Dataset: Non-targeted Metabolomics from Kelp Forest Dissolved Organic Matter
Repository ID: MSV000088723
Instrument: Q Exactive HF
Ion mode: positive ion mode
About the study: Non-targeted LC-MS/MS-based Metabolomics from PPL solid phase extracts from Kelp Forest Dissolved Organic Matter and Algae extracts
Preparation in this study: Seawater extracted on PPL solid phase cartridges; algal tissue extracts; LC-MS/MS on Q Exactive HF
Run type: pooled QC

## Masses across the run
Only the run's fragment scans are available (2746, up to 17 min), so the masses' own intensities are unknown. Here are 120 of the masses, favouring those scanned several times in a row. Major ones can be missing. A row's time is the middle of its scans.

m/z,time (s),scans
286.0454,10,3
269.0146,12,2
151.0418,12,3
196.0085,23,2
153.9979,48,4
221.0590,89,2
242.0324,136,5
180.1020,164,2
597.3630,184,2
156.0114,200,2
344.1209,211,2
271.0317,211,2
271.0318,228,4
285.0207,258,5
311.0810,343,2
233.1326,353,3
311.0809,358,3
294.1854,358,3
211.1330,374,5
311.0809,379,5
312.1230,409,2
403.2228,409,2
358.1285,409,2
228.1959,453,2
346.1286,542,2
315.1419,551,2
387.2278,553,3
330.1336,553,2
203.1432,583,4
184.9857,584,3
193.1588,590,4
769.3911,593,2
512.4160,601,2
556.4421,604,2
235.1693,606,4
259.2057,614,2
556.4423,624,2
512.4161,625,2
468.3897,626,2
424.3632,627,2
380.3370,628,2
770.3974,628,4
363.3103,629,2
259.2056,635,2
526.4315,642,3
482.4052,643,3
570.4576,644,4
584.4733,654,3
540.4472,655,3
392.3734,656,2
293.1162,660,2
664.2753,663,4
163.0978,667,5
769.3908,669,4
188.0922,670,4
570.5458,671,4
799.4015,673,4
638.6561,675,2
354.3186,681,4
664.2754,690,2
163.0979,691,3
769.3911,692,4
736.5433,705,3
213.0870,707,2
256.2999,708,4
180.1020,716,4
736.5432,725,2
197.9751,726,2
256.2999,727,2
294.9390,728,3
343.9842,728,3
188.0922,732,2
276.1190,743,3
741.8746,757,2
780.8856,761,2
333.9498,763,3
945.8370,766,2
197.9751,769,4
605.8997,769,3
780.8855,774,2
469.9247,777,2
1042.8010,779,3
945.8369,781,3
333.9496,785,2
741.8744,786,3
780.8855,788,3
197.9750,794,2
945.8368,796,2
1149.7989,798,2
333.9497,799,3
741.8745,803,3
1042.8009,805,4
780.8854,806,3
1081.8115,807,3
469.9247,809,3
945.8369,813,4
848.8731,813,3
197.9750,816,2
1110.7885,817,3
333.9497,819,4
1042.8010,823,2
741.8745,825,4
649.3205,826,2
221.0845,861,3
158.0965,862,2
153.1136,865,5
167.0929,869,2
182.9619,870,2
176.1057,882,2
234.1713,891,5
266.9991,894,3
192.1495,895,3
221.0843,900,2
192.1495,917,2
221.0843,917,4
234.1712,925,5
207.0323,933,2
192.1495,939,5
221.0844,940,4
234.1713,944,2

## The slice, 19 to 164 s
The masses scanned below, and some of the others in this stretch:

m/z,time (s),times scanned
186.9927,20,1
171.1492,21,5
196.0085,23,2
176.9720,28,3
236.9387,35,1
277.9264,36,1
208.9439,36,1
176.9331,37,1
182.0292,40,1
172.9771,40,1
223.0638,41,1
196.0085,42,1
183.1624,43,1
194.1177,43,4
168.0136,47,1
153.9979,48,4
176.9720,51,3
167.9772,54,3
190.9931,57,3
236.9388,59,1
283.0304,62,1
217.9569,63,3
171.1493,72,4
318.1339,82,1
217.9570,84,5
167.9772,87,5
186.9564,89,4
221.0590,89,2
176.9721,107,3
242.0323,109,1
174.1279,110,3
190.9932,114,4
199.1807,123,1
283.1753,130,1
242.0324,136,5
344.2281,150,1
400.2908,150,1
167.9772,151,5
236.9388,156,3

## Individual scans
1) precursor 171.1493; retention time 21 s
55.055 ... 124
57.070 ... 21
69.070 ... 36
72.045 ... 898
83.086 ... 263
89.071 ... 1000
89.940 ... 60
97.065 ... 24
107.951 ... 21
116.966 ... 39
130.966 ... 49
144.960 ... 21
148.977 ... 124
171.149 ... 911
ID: Ion C9H19N2O+, likely [M+H]+ of C9H18N2O; structure open. Estimated probability 0.89.
Peak formulas, by exact mass: 55.055: C4H7+; 72.045: C3H6NO+; 83.086: C6H11+; 89.071: C3H9N2O+; 171.149: precursor
Possible structures for C9H18N2O [M+H]+ (probability): 3-Cyclohexyl-1,1-dimethylurea, CN(C)C(=O)NC1CCCCC1 (0.14); something else (0.86)

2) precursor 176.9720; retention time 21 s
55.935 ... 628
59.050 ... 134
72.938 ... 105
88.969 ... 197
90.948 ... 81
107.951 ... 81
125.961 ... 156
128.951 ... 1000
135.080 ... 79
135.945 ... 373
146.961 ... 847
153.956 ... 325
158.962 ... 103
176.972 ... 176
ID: Reads as inorganic or metal-containing ion. Estimated probability 0.80.

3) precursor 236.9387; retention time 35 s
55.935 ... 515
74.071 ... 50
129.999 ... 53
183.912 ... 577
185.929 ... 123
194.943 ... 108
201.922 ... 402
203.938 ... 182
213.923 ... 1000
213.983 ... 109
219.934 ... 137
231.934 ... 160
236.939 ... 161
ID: Reads as inorganic or metal-containing ion. Estimated probability 0.80.

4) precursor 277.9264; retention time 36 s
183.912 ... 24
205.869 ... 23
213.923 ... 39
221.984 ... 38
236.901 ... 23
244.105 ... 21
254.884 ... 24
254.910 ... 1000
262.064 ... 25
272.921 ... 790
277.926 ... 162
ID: Reads as inorganic or metal-containing ion. Estimated probability 0.80.

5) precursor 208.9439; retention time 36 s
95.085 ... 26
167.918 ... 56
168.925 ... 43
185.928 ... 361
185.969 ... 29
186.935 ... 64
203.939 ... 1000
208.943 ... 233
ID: Reads as inorganic or metal-containing ion. Estimated probability 0.80.

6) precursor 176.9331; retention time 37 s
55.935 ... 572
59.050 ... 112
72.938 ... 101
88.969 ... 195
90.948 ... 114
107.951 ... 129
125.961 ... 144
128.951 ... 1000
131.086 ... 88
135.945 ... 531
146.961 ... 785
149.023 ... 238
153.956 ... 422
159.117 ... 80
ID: Reads as inorganic or metal-containing ion. Estimated probability 0.65.

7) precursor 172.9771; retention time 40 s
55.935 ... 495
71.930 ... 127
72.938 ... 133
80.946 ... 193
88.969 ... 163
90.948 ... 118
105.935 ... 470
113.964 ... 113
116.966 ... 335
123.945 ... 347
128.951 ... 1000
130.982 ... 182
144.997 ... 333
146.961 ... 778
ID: Reads as inorganic or metal-containing ion. Estimated probability 0.80.

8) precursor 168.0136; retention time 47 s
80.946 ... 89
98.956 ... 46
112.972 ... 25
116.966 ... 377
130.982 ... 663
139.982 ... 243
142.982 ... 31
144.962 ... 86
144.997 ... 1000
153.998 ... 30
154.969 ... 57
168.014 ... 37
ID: Reads as inorganic or metal-containing ion. Estimated probability 0.80.

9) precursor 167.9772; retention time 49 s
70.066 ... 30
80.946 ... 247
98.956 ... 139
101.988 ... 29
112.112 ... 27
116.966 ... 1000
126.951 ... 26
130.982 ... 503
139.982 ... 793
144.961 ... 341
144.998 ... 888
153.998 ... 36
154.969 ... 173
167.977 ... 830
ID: Reads as inorganic or metal-containing ion. Estimated probability 0.80.

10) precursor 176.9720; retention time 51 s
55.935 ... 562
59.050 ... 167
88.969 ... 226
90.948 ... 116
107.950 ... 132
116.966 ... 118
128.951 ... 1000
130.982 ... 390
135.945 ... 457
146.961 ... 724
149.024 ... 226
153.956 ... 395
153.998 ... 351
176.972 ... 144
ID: Reads as inorganic or metal-containing ion. Estimated probability 0.80.

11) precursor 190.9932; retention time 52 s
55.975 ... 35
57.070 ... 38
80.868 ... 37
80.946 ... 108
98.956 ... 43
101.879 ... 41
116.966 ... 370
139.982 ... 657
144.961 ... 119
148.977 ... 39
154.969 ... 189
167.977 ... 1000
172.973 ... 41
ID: Reads as inorganic or metal-containing ion. Estimated probability 0.80.

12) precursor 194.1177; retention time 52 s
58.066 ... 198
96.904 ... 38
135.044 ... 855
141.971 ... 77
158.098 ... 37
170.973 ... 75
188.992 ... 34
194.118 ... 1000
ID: Tentatively (4-carboxyphenyl)methyl-trimethylazanium, C[N+](C)(C)Cc1ccc(C(=O)O)cc1 (C11H16NO2, [M]+). Estimated probability 0.56.
Peak formulas, by exact mass: 58.066: C3H8N+; 135.044: C8H7O2+; 194.118: precursor
Possible structures for C11H16NO2 [M]+ (probability): (4-carboxyphenyl)methyl-trimethylazanium, C[N+](C)(C)Cc1ccc(C(=O)O)cc1 (0.56); (3-carboxyphenyl)methyl-trimethylazanium, C[N+](C)(C)Cc1cccc(C(=O)O)c1 (0.06); something else (0.38)

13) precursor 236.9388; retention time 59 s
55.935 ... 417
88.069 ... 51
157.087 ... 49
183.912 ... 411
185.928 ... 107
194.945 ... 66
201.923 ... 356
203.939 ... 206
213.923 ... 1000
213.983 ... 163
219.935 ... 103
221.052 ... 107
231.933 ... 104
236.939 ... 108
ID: Reads as inorganic or metal-containing ion. Estimated probability 0.80.

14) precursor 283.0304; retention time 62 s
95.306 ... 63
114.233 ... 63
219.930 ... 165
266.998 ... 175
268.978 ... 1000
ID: Reads as inorganic or metal-containing ion. A better scan would help confirm this. Estimated probability 0.78.

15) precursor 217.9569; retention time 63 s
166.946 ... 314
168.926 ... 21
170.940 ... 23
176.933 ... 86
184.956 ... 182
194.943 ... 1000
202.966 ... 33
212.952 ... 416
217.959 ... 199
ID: Reads as inorganic or metal-containing ion. Estimated probability 0.80.

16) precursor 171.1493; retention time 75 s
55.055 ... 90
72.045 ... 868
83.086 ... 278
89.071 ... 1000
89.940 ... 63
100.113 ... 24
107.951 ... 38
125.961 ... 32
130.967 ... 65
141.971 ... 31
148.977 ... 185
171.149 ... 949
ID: Ion C9H19N2O+, likely [M+H]+ of C9H18N2O; structure open. Estimated probability 0.89.
Peak formulas, by exact mass: 55.055: C4H7+; 72.045: C3H6NO+; 83.086: C6H11+; 89.071: C3H9N2O+; 171.149: precursor
Possible structures for C9H18N2O [M+H]+ (probability): 3-Cyclohexyl-1,1-dimethylurea, CN(C)C(=O)NC1CCCCC1 (0.14); something else (0.86)

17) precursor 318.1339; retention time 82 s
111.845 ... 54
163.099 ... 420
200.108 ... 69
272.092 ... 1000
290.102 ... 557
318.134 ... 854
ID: Ion C17H20NO5+, likely [M+H]+ of C17H19NO5; structure open. Estimated probability 0.85.
Peak formulas, by exact mass: 163.099: C10H13NO+•; 200.108: C13H14NO+; 272.092: C15H14NO4+; 290.102: C15H16NO5+; 318.134: precursor

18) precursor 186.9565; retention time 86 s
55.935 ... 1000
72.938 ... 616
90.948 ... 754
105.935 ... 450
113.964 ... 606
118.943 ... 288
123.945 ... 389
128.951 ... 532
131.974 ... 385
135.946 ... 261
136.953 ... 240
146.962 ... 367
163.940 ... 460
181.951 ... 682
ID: Reads as inorganic or metal-containing ion. Estimated probability 0.80.

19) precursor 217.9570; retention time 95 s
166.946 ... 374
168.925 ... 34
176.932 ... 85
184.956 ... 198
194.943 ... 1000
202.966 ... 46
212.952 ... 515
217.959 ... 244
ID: Reads as inorganic or metal-containing ion. Estimated probability 0.80.

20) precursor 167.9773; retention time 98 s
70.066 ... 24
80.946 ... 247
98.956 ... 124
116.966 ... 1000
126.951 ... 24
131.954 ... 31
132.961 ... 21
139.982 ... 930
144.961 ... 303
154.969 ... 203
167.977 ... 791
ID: Reads as inorganic or metal-containing ion. Estimated probability 0.80.

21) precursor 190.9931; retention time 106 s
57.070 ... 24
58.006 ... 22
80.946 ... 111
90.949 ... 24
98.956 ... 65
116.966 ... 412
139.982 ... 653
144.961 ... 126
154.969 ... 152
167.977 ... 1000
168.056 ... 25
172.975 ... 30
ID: Reads as inorganic or metal-containing ion. Estimated probability 0.80.

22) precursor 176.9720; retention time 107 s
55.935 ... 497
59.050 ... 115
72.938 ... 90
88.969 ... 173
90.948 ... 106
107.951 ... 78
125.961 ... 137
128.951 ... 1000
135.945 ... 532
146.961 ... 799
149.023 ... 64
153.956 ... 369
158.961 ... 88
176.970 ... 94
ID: Reads as inorganic or metal-containing ion. Estimated probability 0.80.

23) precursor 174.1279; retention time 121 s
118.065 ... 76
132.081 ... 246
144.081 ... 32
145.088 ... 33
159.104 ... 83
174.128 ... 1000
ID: [M+H]+, C12H15N, CC1=CC(C)(C)Nc2ccccc21, 2,2,4-Trimethyl-1,2-dihydroquinoline [level 2] Regioisomers cannot be ruled out by MS2. Class: Organoheterocyclic compounds > Quinolines and derivatives.
Peak formulas, by exact mass: 118.065: C8H8N+; 132.081: C9H10N+; 144.081: C10H10N+; 145.088: C10H11N+•; 159.104: C11H13N+•; 174.128: precursor

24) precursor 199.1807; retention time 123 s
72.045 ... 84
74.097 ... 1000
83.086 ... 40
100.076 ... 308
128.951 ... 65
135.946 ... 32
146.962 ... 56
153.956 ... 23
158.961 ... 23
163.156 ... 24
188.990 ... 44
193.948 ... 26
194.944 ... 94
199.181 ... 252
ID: Ion C11H23N2O+, likely [M+H]+ of C11H22N2O; structure open. Estimated probability 0.96. Class: Organic carbonic acids and derivatives.
Peak formulas, by exact mass: 72.045: C3H6NO+; 74.097: C4H12N+; 83.086: C6H11+; 100.076: C5H10NO+; 199.181: precursor
Possible structures for C11H22N2O [M+H]+ (probability): 3-cyclohexyl-1,1-diethylurea, CCN(CC)C(=O)NC1CCCCC1 (0.45); something else (0.55)

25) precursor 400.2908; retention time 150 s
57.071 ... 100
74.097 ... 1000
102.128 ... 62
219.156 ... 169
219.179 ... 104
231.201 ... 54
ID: Small ions: 102.128 C6H16N+, 74.097 C4H12N+. Formula: undetermined. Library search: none.

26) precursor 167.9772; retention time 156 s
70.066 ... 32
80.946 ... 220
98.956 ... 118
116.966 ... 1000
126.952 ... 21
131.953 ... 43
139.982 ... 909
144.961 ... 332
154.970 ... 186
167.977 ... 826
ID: Reads as inorganic or metal-containing ion. Estimated probability 0.80.

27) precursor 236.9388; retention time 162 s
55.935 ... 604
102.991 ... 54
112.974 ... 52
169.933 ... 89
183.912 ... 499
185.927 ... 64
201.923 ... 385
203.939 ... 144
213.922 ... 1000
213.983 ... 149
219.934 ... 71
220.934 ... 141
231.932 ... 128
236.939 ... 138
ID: Reads as inorganic or metal-containing ion. Estimated probability 0.80.

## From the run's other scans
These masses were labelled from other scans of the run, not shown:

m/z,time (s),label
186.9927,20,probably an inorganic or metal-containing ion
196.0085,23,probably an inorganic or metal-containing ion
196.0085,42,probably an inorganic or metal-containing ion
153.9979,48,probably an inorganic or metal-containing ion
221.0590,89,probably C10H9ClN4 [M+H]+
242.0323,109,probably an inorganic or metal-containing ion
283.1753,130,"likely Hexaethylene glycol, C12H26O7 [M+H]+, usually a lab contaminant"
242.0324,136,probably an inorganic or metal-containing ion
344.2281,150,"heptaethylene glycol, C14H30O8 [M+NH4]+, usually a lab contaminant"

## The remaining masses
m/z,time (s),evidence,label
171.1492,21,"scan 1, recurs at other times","probably C9H18N2O [M+H]+ (perhaps background, or a peak's tail)"
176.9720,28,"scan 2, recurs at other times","probably an inorganic or metal-containing ion (perhaps background, or a peak's tail)"
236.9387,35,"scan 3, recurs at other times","probably an inorganic or metal-containing ion (perhaps background, or a peak's tail)"
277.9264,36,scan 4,probably an inorganic or metal-containing ion
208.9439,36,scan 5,probably an inorganic or metal-containing ion
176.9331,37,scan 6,probably an inorganic or metal-containing ion
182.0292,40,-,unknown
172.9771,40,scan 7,probably an inorganic or metal-containing ion
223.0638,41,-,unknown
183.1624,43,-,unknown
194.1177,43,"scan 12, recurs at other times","tentatively (4-carboxyphenyl)methyl-trimethylazanium, C11H16NO2 [M]+, usually a lab contaminant (perhaps background, or a peak's tail)"
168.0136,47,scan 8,probably an inorganic or metal-containing ion
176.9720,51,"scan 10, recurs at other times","probably an inorganic or metal-containing ion (perhaps background, or a peak's tail)"
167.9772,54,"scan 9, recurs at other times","probably an inorganic or metal-containing ion (perhaps background, or a peak's tail)"
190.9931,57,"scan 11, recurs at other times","probably an inorganic or metal-containing ion (perhaps background, or a peak's tail)"
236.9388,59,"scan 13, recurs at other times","probably an inorganic or metal-containing ion (perhaps background, or a peak's tail)"
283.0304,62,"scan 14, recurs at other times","probably an inorganic or metal-containing ion (perhaps background, or a peak's tail)"
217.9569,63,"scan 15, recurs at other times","probably an inorganic or metal-containing ion (perhaps background, or a peak's tail)"
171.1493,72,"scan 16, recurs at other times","probably C9H18N2O [M+H]+ (perhaps background, or a peak's tail)"
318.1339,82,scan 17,probably C17H19NO5 [M+H]+
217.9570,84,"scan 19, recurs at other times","probably an inorganic or metal-containing ion (perhaps background, or a peak's tail)"
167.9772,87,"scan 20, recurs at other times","probably an inorganic or metal-containing ion (perhaps background, or a peak's tail)"
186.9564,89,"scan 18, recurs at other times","probably an inorganic or metal-containing ion (perhaps background, or a peak's tail)"
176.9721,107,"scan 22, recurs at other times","probably an inorganic or metal-containing ion (perhaps background, or a peak's tail)"
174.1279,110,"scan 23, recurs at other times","putatively 2,2,4-Trimethyl-1,2-dihydroquinoline, C12H15N [M+H]+, usually a lab contaminant (perhaps background, or a peak's tail)"
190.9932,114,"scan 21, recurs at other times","probably an inorganic or metal-containing ion (perhaps background, or a peak's tail)"
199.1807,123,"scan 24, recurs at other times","probably C11H22N2O [M+H]+ (perhaps background, or a peak's tail)"
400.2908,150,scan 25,unknown
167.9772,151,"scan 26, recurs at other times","probably an inorganic or metal-containing ion (perhaps background, or a peak's tail)"
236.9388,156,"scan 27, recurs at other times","probably an inorganic or metal-containing ion (perhaps background, or a peak's tail)"